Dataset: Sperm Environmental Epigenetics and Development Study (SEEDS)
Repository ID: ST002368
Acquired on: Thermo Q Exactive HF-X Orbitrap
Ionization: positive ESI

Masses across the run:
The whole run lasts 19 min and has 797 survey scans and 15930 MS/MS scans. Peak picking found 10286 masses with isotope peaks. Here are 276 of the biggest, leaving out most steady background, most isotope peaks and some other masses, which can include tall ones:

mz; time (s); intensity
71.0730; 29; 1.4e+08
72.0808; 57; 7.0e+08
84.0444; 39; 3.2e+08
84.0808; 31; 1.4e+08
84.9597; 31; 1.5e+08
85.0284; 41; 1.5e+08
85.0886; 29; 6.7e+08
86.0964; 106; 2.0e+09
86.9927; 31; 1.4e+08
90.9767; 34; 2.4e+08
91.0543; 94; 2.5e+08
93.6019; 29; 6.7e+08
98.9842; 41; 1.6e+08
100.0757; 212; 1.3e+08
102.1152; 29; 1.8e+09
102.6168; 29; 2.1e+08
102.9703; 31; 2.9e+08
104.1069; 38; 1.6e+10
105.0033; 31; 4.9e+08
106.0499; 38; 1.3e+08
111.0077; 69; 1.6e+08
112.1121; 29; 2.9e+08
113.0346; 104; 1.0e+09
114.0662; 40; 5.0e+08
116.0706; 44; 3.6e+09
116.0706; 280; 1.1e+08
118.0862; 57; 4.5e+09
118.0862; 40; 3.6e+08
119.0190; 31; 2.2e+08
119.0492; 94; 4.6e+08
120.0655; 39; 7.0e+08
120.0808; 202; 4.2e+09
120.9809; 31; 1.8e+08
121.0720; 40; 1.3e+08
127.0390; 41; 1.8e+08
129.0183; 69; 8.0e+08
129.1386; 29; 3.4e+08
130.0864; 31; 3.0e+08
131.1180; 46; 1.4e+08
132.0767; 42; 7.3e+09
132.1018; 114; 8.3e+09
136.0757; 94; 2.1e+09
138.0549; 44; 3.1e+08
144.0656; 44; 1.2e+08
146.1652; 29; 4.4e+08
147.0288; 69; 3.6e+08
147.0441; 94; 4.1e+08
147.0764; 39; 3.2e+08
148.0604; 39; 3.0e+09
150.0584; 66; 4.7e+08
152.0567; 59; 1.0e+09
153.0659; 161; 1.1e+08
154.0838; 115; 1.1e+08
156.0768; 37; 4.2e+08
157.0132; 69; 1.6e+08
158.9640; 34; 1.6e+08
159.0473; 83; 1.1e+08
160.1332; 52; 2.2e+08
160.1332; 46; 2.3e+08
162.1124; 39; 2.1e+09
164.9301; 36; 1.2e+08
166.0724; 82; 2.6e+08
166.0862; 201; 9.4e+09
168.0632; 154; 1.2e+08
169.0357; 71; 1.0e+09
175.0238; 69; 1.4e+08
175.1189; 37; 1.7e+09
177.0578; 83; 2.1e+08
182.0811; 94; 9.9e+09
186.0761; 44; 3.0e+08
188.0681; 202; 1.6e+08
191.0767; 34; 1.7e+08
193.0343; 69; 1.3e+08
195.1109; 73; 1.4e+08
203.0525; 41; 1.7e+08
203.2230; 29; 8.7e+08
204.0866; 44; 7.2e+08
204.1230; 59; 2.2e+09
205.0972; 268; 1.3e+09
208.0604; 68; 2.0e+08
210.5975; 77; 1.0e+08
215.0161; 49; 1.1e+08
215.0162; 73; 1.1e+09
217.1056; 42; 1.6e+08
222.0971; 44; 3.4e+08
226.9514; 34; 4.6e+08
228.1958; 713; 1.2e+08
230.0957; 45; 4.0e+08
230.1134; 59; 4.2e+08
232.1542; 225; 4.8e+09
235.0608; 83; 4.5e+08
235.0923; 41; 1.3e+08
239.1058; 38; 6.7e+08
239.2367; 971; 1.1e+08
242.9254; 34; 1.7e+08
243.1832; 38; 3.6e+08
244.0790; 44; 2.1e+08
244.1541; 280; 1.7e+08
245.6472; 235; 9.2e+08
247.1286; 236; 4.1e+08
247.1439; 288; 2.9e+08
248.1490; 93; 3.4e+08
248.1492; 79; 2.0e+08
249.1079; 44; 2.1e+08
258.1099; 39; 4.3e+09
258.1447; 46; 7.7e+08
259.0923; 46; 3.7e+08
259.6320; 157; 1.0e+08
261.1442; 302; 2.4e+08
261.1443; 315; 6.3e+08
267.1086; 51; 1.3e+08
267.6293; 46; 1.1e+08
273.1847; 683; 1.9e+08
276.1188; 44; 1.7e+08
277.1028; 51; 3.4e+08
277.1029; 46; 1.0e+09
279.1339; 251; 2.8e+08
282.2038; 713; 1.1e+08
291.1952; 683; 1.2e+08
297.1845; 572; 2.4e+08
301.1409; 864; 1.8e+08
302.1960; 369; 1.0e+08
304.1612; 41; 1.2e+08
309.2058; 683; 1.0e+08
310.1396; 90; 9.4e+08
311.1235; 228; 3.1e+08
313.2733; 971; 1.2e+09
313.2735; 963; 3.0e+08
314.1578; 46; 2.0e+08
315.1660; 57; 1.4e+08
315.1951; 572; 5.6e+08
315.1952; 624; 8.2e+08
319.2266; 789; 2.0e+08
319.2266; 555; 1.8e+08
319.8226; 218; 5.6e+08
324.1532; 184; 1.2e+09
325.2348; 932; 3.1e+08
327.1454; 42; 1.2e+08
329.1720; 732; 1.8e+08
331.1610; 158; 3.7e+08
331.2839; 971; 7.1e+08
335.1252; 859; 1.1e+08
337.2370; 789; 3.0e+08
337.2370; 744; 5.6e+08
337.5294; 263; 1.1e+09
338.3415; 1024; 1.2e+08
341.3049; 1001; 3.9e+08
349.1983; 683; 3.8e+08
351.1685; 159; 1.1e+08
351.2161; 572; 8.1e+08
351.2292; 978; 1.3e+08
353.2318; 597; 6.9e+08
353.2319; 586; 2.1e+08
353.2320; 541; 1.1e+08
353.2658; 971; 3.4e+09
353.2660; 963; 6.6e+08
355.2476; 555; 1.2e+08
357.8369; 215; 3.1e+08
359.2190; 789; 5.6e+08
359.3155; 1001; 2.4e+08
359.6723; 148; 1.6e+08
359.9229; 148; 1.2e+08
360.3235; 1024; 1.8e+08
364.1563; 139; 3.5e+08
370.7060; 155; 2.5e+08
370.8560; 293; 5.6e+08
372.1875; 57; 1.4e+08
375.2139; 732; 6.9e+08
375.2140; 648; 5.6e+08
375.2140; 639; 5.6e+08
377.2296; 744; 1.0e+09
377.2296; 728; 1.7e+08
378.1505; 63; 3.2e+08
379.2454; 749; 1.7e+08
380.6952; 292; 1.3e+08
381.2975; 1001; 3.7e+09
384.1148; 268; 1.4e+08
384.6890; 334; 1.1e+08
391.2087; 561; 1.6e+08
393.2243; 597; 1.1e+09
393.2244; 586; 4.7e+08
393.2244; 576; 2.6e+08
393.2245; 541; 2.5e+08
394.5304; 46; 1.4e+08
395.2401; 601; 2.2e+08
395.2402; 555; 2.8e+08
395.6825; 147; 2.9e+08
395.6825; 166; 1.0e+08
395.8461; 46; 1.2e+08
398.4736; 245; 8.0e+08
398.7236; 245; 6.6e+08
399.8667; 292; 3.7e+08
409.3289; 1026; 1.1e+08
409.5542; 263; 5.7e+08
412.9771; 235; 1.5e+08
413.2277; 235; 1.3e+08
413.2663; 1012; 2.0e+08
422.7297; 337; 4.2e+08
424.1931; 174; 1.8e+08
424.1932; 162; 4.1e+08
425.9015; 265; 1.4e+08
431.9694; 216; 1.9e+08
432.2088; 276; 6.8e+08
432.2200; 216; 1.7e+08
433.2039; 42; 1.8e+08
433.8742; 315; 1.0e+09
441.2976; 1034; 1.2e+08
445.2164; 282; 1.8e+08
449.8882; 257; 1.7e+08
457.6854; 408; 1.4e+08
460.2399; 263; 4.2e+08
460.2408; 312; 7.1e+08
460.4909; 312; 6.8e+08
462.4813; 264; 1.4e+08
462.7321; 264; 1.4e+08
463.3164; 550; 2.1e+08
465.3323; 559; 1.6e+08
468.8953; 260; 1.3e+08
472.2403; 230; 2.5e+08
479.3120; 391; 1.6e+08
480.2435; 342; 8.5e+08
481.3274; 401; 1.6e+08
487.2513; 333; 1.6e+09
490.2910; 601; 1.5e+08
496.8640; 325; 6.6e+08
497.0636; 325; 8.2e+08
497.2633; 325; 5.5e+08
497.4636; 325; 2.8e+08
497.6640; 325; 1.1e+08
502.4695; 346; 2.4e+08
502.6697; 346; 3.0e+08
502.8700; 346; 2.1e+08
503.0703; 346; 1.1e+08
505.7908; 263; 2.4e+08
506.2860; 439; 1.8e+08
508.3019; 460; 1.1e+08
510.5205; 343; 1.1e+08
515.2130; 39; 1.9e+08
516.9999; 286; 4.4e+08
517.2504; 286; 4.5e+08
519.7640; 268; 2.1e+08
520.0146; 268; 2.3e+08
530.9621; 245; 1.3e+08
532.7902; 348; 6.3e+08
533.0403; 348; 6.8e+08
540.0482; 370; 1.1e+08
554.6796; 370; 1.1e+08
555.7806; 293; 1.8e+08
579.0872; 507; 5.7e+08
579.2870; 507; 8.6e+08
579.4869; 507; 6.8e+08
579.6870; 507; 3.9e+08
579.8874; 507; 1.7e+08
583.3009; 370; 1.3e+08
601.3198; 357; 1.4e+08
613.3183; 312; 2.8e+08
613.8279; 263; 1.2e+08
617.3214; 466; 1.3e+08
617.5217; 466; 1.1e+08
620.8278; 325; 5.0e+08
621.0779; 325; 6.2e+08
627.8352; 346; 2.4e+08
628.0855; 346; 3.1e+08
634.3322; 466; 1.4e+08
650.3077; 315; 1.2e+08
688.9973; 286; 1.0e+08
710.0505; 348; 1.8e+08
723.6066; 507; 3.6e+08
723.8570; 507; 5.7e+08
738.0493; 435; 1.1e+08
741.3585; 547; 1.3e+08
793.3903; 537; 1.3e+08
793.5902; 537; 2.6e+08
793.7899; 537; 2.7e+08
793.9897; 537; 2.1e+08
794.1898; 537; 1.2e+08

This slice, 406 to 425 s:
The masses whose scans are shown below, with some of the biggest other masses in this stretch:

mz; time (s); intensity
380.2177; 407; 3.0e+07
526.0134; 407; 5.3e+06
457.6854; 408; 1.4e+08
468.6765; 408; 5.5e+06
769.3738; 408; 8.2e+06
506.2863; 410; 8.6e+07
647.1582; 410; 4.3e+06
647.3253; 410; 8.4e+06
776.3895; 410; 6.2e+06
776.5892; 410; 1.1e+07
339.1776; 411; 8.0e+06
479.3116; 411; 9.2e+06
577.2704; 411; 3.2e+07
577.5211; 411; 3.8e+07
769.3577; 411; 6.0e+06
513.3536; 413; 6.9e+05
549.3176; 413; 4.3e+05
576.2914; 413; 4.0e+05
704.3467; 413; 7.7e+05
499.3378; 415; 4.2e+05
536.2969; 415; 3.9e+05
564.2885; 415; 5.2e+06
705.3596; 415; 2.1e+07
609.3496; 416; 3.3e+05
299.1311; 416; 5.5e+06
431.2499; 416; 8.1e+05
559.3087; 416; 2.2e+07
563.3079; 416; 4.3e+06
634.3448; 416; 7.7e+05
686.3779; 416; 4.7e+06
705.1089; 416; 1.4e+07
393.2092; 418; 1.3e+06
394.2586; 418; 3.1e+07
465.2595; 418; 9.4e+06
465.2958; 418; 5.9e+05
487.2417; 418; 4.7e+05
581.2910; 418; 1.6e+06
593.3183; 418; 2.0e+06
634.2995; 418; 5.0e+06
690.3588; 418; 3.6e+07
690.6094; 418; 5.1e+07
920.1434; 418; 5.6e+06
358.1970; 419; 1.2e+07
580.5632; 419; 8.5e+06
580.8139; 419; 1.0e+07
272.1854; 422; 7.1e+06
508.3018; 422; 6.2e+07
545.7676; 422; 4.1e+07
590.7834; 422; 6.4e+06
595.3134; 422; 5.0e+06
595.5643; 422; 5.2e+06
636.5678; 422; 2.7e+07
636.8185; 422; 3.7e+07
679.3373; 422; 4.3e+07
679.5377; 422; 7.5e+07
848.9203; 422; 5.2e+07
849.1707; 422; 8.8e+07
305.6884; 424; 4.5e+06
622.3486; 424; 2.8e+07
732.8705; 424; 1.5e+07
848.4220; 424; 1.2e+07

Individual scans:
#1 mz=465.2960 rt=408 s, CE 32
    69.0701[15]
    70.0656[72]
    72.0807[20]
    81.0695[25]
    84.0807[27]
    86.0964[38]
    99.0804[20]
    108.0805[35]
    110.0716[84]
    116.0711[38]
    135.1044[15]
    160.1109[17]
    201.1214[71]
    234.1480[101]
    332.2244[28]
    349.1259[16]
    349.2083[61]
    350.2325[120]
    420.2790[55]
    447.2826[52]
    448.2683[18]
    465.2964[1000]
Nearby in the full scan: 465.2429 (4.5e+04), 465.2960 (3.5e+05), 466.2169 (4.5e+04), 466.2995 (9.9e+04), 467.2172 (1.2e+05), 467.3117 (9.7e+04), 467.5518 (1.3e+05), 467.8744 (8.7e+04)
Fragments with one fitting formula: 116.0711 C5H10NO2+, 110.0716 C5H8N3+, 108.0805 C7H10N+, 99.0804 C6H11O+, 86.0964 C5H12N+, 84.0807 C5H10N+, 81.0695 C6H9+, 72.0807 C4H10N+, 70.0656 C4H8N+, 69.0701 C5H9+. Commonly read as 110.0716 (histidine immonium), 86.0964 (leucine or isoleucine immonium), 84.0807 (lysine or pipecolate immonium), though other structures fit. No confident formula. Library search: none.

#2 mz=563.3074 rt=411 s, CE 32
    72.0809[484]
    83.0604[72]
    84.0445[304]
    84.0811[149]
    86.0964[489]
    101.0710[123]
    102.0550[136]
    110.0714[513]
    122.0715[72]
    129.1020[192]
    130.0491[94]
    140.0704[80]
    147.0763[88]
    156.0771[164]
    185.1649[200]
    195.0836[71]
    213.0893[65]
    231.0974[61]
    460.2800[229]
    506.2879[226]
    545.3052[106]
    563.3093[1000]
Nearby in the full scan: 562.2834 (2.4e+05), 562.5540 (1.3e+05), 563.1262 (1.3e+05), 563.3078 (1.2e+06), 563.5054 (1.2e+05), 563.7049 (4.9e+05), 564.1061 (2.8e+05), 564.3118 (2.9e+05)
Fragments with one fitting formula: 156.0771 C6H10N3O2+, 147.0763 C5H11N2O3+, 140.0704 C7H10NO2+, 129.1020 C6H13N2O+, 122.0715 C6H8N3+, 110.0714 C5H8N3+, 102.0550 C4H8NO2+, 101.0710 C4H9N2O+, 86.0964 C5H12N+, 84.0811 C5H10N+, 84.0445 C4H6NO+, 83.0604 C4H7N2+, 72.0809 C4H10N+. Commonly read as 110.0714 (histidine immonium), 86.0964 (leucine or isoleucine immonium), 84.0811 (lysine or pipecolate immonium), though other structures fit. Ranked ion formulas (unconfirmed): C28H43N4O8+ 0.26. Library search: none.

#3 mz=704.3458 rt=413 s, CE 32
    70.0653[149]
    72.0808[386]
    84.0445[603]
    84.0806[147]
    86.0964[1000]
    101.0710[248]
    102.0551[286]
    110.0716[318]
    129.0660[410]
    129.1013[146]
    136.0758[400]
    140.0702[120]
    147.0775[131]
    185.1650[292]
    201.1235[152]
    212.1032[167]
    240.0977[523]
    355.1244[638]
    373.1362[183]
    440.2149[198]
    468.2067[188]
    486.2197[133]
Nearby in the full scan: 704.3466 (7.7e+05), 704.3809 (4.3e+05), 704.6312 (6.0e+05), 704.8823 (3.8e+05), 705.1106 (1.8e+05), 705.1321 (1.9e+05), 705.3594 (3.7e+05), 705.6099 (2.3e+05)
Likely formula C29H49N7O13 ([M+H]+, ion C29H50N7O13+).
Peaks: 70.0653: C4H8N+; 72.0808: C4H10N+; 84.0445: C4H6NO+; 84.0806: C5H10N+; 86.0964: C5H12N+; 101.0710: C4H9N2O+; 102.0551: C4H8NO2+; 110.0716: C5H8N3+; 129.0660: C5H9N2O2+; 136.0758: C8H10NO+; 140.0702: C7H10NO2+; 147.0775: C5H11N2O3+; 185.1650: C10H21N2O+; 201.1235: C9H17N2O3+; 212.1032: C9H14N3O3+; 240.0977: C10H14N3O4+; 373.1362: C14H21N4O8+; 440.2149: C19H30N5O7+

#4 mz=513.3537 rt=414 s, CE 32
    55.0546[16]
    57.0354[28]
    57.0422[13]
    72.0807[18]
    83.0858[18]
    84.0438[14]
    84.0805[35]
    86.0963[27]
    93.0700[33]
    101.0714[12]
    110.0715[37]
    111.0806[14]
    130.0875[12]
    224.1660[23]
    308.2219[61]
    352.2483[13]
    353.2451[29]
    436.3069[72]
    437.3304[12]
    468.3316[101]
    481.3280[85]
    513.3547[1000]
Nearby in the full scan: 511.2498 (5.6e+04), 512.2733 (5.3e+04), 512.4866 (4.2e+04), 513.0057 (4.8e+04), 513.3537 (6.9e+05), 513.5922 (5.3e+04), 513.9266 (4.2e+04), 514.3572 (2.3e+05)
Precursor loses CH4O to 481.3280, CH3NO to 468.3316. Ranked ion formulas (unconfirmed): C27H49N2O7+ 0.51. Under C27H49N2O7+: assigned ions: 481.3280 C26H45N2O6+, 468.3316 C26H46NO6+, 436.3069 C25H42NO5+, 353.2451 C19H33N2O4+, 352.2483 C20H34NO4+, 308.2219 C18H30NO3+, 111.0806 C7H11O+, 101.0714 C4H9N2O+, 93.0700 C7H9+, 86.0963 C5H12N+, 84.0805 C5H10N+, 84.0438 C4H6NO+, 83.0858 C6H11+, 72.0807 C4H10N+, 55.0546 C4H7+. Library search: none.

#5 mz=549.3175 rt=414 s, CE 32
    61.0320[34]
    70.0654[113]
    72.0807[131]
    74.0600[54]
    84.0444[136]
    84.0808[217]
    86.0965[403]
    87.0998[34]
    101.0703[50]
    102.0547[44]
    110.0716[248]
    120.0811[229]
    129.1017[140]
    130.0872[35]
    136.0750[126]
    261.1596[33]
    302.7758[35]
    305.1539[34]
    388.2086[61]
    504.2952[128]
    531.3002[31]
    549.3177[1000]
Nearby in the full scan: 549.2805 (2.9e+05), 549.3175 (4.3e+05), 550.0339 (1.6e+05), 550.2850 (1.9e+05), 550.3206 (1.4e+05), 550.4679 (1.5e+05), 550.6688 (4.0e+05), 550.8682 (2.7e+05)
Precursor loses CH3NO to 504.2952. Fragments with one fitting formula: 120.0811 C8H10N+, 110.0716 C5H8N3+, 102.0547 C4H8NO2+, 86.0965 C5H12N+, 84.0808 C5H10N+, 84.0444 C4H6NO+, 74.0600 C3H8NO+, 72.0807 C4H10N+, 70.0654 C4H8N+. Commonly read as 120.0811 (phenylalanine immonium), 110.0716 (histidine immonium), 86.0965 (leucine or isoleucine immonium), though other structures fit. No confident formula. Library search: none. The spectrum may be mixed.

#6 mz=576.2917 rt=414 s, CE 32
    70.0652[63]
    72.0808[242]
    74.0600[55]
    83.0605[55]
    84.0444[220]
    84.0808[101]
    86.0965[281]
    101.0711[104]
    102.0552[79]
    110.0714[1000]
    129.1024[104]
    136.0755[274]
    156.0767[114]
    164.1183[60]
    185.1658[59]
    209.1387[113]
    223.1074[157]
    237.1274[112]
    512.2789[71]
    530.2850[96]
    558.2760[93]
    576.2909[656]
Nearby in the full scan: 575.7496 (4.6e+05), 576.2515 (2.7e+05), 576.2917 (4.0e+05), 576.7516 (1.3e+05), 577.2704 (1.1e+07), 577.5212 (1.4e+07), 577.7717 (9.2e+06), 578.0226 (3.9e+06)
Ranked ion formulas (unconfirmed): C29H42N3O9+ 0.65. Top candidate: [M+H]+ of C29H41N3O9. Under C29H42N3O9+: assigned ions: 530.2850 C28H40N3O7+, 237.1274 C17H17O+, 223.1074 C11H15N2O3+, 209.1387 C9H21O5+, 185.1658 C10H21N2O+, 164.1183 C9H14N3+, 156.0767 C6H10N3O2+, 136.0755 C8H10NO+, 129.1024 C6H13N2O+, 110.0714 C5H8N3+, 102.0552 C4H8NO2+, 101.0711 C4H9N2O+, 86.0965 C5H12N+, 84.0808 C5H10N+, 84.0444 C4H6NO+, 83.0605 C4H7N2+, 74.0600 C3H8NO+, 72.0808 C4H10N+, 70.0652 C4H8N+. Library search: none. The spectrum may be mixed.

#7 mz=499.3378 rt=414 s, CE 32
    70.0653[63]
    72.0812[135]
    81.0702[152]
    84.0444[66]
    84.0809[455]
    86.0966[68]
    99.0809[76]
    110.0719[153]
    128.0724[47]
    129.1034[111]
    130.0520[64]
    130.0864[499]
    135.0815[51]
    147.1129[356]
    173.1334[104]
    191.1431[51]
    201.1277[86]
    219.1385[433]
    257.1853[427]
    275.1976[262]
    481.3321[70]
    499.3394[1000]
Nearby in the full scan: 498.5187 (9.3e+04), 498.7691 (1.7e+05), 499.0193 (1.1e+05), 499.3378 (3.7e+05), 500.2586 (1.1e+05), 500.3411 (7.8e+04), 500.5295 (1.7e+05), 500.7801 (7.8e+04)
Ion formula probably C26H47N2O7+.
Peaks: 70.0653: C4H8N+; 72.0812: C4H10N+; 81.0702: C6H9+; 84.0444: C4H6NO+; 84.0809: C5H10N+; 86.0966: C5H12N+; 99.0809: C6H11O+; 130.0520: C8H6N2+•; 130.0864: C6H12NO2+; 135.0815: C9H11O+; 147.1129: C6H15N2O2+; 173.1334: C13H17+; 191.1431: C13H19O+; 201.1277: C14H17O+; 219.1385: C14H19O2+; 257.1853: C13H25N2O3+; 275.1976: C13H27N2O4+; 499.3394: precursor

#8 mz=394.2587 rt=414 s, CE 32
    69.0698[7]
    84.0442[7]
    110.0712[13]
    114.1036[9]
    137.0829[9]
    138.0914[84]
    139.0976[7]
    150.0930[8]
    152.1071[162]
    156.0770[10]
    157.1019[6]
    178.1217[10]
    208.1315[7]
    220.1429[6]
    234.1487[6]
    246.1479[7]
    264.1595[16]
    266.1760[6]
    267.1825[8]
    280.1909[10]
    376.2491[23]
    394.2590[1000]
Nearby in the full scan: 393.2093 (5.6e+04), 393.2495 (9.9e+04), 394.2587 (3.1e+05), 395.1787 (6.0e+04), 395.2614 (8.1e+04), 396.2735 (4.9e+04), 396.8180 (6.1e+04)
Composition C22H36NO5+; not identified further.
Peaks: 69.0698: C5H9+; 84.0442: C4H6NO+; 138.0914: C8H12NO+; 152.1071: C9H14NO+; 264.1595: C15H22NO3+; 280.1909: C16H26NO3+; 376.2491: C22H34NO4+ loss of H2O; 394.2590: precursor

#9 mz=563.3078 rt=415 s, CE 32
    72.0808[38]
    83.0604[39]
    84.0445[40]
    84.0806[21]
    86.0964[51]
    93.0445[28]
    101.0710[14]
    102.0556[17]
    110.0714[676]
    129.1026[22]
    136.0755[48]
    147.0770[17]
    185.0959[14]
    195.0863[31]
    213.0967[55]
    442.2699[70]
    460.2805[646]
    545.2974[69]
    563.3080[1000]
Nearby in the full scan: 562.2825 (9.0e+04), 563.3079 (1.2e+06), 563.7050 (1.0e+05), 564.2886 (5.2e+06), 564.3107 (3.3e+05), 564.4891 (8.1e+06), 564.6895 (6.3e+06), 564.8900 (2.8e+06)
Precursor loses H2O to 545.2974. Ranked ion formulas (unconfirmed): C28H43N4O8+ 0.71. Top candidate: [M+H]+ of C28H42N4O8. Under C28H43N4O8+: fragments: 545.2974 C28H41N4O7+, 460.2805 C25H38N3O5+, 442.2699 C25H36N3O4+, 213.0967 C7H17O7+, 195.0863 C7H15O6+, 136.0755 C8H10NO+, 110.0714 C5H8N3+, 93.0445 C5H5N2+, 86.0964 C5H12N+, 84.0445 C4H6NO+, 83.0604 C4H7N2+, 72.0808 C4H10N+. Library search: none.

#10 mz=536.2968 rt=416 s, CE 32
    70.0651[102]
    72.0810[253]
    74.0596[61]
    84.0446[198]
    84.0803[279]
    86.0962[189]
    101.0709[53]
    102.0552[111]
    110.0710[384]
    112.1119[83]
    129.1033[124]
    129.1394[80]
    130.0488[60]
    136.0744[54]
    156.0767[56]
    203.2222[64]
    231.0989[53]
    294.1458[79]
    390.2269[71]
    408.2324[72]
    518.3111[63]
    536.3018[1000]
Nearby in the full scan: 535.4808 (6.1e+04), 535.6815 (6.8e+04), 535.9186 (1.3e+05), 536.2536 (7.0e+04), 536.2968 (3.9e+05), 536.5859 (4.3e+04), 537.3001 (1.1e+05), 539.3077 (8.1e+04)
Fragments with one fitting formula: 156.0767 C6H10N3O2+, 112.1119 C7H14N+, 110.0710 C5H8N3+, 102.0552 C4H8NO2+, 101.0709 C4H9N2O+, 86.0962 C5H12N+, 84.0803 C5H10N+, 84.0446 C4H6NO+, 74.0596 C3H8NO+, 72.0810 C4H10N+, 70.0651 C4H8N+. Commonly read as 110.0710 (histidine immonium), 86.0962 (leucine or isoleucine immonium), 84.0803 (lysine or pipecolate immonium), though other structures fit. Ranked ion formulas (unconfirmed): C27H42N3O8+ 0.36. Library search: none.

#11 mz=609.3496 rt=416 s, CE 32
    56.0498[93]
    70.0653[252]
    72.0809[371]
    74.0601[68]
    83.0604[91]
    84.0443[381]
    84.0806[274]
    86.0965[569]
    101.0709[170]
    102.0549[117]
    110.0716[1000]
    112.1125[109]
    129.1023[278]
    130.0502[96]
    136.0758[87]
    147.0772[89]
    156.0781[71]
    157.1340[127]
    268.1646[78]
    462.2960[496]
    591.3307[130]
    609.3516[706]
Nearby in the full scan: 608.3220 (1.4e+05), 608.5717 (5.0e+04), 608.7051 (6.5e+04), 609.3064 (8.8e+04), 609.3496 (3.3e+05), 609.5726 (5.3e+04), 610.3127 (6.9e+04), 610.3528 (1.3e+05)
Ranked ion formulas (unconfirmed): C30H49N4O9+ 0.55. Top candidate: [M+H]+ of C30H48N4O9. Under C30H49N4O9+: fragments: 462.2960 C25H40N3O5+, 157.1340 C8H17N2O+, 147.0772 C5H11N2O3+, 136.0758 C8H10NO+, 130.0502 C5H8NO3+, 129.1023 C6H13N2O+, 112.1125 C7H14N+, 110.0716 C5H8N3+, 102.0549 C4H8NO2+, 101.0709 C4H9N2O+, 86.0965 C5H12N+, 84.0806 C5H10N+, 84.0443 C4H6NO+, 83.0604 C4H7N2+, 74.0601 C3H8NO+, 72.0809 C4H10N+, 70.0653 C4H8N+, 56.0498 C3H6N+. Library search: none.

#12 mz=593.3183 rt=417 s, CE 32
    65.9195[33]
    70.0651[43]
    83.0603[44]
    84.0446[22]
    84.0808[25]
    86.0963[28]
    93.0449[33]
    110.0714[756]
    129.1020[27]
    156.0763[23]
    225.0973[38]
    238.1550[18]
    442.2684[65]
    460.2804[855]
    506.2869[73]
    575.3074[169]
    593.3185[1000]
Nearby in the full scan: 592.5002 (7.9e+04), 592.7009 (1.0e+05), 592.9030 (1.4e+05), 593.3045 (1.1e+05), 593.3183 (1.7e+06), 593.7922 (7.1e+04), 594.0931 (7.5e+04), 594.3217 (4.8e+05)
Precursor loses H2O to 575.3074. Ranked ion formulas (unconfirmed): C29H45N4O9+ 0.58. Top candidate: [M+H]+ of C29H44N4O9. Under C29H45N4O9+: assigned ions: 575.3074 C29H43N4O8+, 506.2869 C26H40N3O7+, 460.2804 C25H38N3O5+, 225.0973 C8H17O7+, 110.0714 C5H8N3+, 83.0603 C4H7N2+, 70.0651 C4H8N+. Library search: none.

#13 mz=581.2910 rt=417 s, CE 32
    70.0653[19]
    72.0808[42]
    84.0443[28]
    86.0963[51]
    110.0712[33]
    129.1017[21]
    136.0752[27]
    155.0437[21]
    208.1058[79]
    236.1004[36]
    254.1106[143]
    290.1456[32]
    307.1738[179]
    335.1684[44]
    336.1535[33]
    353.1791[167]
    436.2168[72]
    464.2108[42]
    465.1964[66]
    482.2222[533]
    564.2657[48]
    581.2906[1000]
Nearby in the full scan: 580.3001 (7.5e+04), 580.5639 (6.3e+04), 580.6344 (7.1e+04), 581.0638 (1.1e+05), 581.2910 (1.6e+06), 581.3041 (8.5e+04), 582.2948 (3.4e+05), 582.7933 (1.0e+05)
Likely formula C24H42N6O9 ([M+Na]+, ion C24H42N6NaO9+).
Peaks: 72.0808: C4H10N+; 84.0443: C4H6NO+; 86.0963: C5H12N+; 110.0712: C5H8N3+; 129.1017: C6H13N2O+; 136.0752: C8H10NO+; 208.1058: C8H15N3NaO2+; 236.1004: C9H15N3NaO3+; 290.1456: C10H20N5O5+; 336.1535: C14H23N3NaO5+; 436.2168: C18H31N5NaO6+; 464.2108: C19H31N5NaO7+; 465.1964: C19H30N4NaO8+; 482.2222: C19H33N5NaO8+ loss of C5H9NO; 564.2657: C24H39N5NaO9+ loss of NH3; 581.2906: precursor
Possible structures for C24H42N6O9 [M+Na]+ (probability): 18% CC(C)C(NC(=O)C(CCC(=O)O)NC(=O)C(NC(=O)C(NC(=O)C(N)CC(N)=O)C(C)C)C(C)C)C(=O)O (in silico); 82% something else

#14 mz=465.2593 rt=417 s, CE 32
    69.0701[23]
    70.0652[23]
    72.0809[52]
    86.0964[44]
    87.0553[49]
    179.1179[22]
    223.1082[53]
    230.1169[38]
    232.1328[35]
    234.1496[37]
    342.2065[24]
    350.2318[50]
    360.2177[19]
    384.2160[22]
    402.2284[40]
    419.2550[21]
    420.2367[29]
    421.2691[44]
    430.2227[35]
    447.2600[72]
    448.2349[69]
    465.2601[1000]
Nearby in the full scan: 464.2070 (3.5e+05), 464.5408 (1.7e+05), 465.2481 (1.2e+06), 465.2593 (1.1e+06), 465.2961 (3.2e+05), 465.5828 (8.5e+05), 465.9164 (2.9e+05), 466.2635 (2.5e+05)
Composition C24H37N2O7+; not identified further. The spectrum may be mixed.
Peaks: 69.0701: C5H9+; 70.0652: C4H8N+; 72.0809: C4H10N+; 86.0964: C5H12N+; 87.0553: C3H7N2O+; 179.1179: C10H15N2O+; 223.1082: C11H15N2O3+; 230.1169: C14H16NO2+; 232.1328: C14H18NO2+; 234.1496: C14H20NO2+; 342.2065: C21H28NO3+; 350.2318: C20H32NO4+; 360.2177: C21H30NO4+; 384.2160: C23H30NO4+; 402.2284: C23H32NO5+ loss of CH5NO2; 419.2550: C23H35N2O5+ loss of CH2O2; 421.2691: C23H37N2O5+ loss of CO2; 430.2227: C24H32NO6+ loss of H2O + NH3; 448.2349: C24H34NO7+ loss of NH3; 465.2601: precursor

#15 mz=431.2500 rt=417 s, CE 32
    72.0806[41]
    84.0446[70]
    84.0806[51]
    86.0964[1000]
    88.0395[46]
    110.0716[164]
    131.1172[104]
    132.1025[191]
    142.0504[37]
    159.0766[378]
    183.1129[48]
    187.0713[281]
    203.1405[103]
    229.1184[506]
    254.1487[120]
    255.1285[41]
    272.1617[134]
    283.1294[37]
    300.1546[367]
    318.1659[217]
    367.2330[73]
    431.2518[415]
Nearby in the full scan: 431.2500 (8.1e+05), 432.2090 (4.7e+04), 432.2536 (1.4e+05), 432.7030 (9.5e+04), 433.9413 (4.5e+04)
Likely formula C19H34N4O7 ([M+H]+, ion C19H35N4O7+).
Peaks: 72.0806: C4H10N+; 84.0446: C4H6NO+; 84.0806: C5H10N+; 86.0964: C5H12N+; 88.0395: C3H6NO2+; 110.0716: C5H8N3+; 131.1172: C6H15N2O+; 132.1025: C6H14NO2+; 159.0766: C6H11N2O3+; 183.1129: C9H15N2O2+; 187.0713: C7H11N2O4+; 229.1184: C10H17N2O4+; 300.1546: C13H22N3O5+; 318.1659: C13H24N3O6+; 367.2330: C18H31N4O4+ loss of CH2O2 + H2O; 431.2518: precursor

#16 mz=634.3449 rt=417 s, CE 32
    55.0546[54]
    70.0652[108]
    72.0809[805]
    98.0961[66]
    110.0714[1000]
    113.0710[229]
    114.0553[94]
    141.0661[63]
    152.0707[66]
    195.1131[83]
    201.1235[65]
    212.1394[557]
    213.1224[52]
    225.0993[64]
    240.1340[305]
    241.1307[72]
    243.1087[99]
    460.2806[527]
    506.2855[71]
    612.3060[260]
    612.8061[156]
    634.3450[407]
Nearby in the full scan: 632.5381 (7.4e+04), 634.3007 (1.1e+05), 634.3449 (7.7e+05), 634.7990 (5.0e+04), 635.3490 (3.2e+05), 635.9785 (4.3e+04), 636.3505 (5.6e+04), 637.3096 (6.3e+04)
Fragments with one fitting formula: 152.0707 C8H10NO2+, 141.0661 C6H9N2O2+, 114.0553 C5H8NO2+, 113.0710 C5H9N2O+, 110.0714 C5H8N3+, 98.0961 C6H12N+, 72.0809 C4H10N+, 70.0652 C4H8N+, 55.0546 C4H7+. Commonly read as 110.0714 (histidine immonium), though other structures fit. Ranked ion formulas (unconfirmed): C31H48N5O9+ 0.25. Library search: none.

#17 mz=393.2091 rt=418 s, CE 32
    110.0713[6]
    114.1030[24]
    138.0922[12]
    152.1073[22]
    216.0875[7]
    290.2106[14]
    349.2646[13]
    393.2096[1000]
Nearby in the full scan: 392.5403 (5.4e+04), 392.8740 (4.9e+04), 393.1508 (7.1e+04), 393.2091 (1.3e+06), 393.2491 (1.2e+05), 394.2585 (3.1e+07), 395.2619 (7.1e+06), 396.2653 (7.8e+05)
Composition C16H34NaO9+; not identified further. This ion alone may not settle the call.

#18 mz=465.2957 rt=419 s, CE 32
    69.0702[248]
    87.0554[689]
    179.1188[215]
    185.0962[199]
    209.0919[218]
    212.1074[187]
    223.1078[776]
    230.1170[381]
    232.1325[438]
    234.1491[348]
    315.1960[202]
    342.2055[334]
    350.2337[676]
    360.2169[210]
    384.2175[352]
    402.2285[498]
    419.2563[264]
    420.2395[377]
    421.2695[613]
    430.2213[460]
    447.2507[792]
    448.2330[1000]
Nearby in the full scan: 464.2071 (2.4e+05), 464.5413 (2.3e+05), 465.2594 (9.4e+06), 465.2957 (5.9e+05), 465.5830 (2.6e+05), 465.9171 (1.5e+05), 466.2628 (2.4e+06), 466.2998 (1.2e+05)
Fragments with one fitting formula: 87.0554 C3H7N2O+, 69.0702 C5H9+. No confident formula. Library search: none. The spectrum may be mixed.

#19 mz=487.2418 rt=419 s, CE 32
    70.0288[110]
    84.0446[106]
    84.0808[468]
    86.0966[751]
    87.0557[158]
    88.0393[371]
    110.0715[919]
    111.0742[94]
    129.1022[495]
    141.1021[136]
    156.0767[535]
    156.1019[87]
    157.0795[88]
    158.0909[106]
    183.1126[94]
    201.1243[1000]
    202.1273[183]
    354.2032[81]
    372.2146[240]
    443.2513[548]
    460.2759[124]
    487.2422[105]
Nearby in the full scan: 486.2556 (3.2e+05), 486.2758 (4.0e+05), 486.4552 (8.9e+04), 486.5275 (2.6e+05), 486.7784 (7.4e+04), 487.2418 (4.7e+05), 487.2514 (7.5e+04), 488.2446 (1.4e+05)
Composition C24H36N2NaO7+; not identified further. This ion alone may not settle the call.
Peaks: 70.0288: C3H4NO+; 84.0446: C4H6NO+; 84.0808: C5H10N+; 86.0966: C5H12N+; 87.0557: C3H7N2O+; 88.0393: C3H6NO2+; 129.1022: C6H13N2O+; 141.1021: C7H13N2O+; 156.1019: C8H14NO2+; 183.1126: C9H15N2O2+; 354.2032: C20H29NNaO3+; 372.2146: C20H31NNaO4+; 443.2513: C23H36N2NaO5+ loss of CO2; 487.2422: precursor

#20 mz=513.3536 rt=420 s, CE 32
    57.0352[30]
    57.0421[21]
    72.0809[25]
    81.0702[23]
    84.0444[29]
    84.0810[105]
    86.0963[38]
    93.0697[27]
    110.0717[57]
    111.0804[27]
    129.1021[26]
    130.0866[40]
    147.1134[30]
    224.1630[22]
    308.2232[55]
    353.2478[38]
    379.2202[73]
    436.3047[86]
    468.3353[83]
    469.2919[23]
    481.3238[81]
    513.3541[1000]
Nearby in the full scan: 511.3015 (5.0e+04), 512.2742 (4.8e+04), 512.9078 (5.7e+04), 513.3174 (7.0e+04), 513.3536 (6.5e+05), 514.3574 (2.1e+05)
Fragments with one fitting formula: 147.1134 C6H15N2O2+, 130.0866 C6H12NO2+, 129.1021 C6H13N2O+, 111.0804 C7H11O+, 110.0717 C5H8N3+, 93.0697 C7H9+, 86.0963 C5H12N+, 84.0810 C5H10N+, 84.0444 C4H6NO+, 81.0702 C6H9+, 72.0809 C4H10N+. Commonly read as 110.0717 (histidine immonium), 86.0963 (leucine or isoleucine immonium), 84.0810 (lysine or pipecolate immonium), though other structures fit. No confident formula. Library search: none.

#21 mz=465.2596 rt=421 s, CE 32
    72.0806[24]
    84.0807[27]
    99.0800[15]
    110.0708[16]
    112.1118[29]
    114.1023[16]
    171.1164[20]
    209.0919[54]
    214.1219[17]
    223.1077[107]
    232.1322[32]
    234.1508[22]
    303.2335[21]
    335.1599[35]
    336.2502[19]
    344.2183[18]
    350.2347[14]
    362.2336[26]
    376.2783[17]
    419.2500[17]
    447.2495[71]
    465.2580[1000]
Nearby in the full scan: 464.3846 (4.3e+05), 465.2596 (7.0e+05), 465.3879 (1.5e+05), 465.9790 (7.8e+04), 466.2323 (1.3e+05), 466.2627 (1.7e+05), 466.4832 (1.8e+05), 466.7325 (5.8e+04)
Composition C24H37N2O7+; not identified further. A better scan would help confirm this.
Peaks: 72.0806: C4H10N+; 84.0807: C5H10N+; 99.0800: C6H11O+; 112.1118: C7H14N+; 171.1164: C13H15+; 209.0919: C10H13N2O3+; 214.1219: C14H16NO+; 223.1077: C11H15N2O3+; 335.1599: C17H23N2O5+; 350.2347: C23H30N2O+•; 362.2336: C21H32NO4+; 447.2495: C24H35N2O6+ loss of H2O; 465.2580: precursor

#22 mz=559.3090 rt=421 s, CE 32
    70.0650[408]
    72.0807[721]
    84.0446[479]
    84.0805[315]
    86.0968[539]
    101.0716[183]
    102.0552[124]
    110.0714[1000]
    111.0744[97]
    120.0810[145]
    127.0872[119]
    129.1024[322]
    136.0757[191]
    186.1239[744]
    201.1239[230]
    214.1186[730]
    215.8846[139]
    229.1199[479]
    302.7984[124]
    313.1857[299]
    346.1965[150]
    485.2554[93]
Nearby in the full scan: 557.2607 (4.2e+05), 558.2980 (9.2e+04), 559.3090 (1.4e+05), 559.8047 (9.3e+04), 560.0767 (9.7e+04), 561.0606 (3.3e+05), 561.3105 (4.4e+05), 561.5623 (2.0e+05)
Elutes with scan 13, and the two masses fit one molecule, C24H42N6O9, as [M+Na]+ there and [M+H]+ here. So this ion is probably C24H43N6O9+.
Peaks: 70.0650: C4H8N+; 72.0807: C4H10N+; 84.0446: C4H6NO+; 84.0805: C5H10N+; 86.0968: C5H12N+; 101.0716: C4H9N2O+; 102.0552: C4H8NO2+; 110.0714: C5H8N3+; 120.0810: C8H10N+; 127.0872: C6H11N2O+; 129.1024: C6H13N2O+; 136.0757: C8H10NO+; 186.1239: C8H16N3O2+; 201.1239: C9H17N2O3+; 214.1186: C9H16N3O3+; 229.1199: C11H13N6+; 313.1857: C13H29O8+
Possible structures for C24H42N6O9 [M+H]+ (probability): 14% CC(C)C(NC(=O)C(CCC(=O)O)NC(=O)C(NC(=O)C(NC(=O)C(N)CC(N)=O)C(C)C)C(C)C)C(=O)O (in silico); 86% something else

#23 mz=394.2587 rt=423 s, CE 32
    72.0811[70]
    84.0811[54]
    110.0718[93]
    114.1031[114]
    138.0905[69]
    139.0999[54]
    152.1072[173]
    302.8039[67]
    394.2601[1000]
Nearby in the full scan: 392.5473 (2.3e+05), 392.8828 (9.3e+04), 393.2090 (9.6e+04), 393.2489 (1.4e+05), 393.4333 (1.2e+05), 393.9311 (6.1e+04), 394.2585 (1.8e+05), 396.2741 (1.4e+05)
Ion formula probably C22H36NO5+. A better scan would help confirm this.
Peaks: 72.0811: C4H10N+; 84.0811: C5H10N+; 138.0905: C8H12NO+; 152.1072: C9H14NO+; 394.2601: precursor

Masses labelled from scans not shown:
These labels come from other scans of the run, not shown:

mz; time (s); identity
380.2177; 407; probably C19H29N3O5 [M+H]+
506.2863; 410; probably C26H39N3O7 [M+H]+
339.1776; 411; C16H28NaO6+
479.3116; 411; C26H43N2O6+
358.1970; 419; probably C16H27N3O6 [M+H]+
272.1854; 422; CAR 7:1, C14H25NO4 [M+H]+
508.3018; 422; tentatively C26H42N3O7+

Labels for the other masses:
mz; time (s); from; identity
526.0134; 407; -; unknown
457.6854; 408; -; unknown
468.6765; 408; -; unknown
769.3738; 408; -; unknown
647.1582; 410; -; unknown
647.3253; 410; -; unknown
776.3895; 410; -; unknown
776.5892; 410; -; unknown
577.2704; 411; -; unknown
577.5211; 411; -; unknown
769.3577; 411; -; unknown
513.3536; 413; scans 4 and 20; unknown
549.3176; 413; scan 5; unknown
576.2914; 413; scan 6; unknown
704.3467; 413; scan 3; probably C29H49N7O13 [M+H]+
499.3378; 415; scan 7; tentatively C26H47N2O7+
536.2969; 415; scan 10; unknown
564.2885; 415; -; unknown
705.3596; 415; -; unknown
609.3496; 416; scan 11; unknown
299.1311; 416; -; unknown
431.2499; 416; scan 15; probably C19H34N4O7 [M+H]+
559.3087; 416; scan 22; probably C24H42N6O9 [M+H]+ (the spectrum may be mixed)
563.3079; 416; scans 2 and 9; unknown
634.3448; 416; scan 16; unknown
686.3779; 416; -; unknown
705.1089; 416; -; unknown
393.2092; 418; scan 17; probably C16H34NaO9+
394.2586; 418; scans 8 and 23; C22H36NO5+
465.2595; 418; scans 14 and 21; C24H37N2O7+ (the spectrum may be mixed)
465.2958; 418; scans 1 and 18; unknown
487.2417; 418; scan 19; probably C24H36N2NaO7+
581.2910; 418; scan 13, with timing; probably [M+Na]+ of the molecule that gives 559.3087 (C24H42N6O9)
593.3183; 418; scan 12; unknown
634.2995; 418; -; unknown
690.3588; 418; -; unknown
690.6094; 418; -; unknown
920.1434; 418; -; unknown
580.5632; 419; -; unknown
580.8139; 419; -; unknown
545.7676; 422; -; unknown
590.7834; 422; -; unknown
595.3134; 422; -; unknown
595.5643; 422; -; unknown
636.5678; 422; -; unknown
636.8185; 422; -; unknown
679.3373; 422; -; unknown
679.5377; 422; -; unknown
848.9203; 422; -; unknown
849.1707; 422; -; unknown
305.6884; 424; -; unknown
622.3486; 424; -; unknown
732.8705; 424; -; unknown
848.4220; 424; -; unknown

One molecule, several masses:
- At 416 s, 2 masses probably come from one molecule, C24H42N6O9: 559.3087 [M+H]+ and 581.2910 [M+Na]+.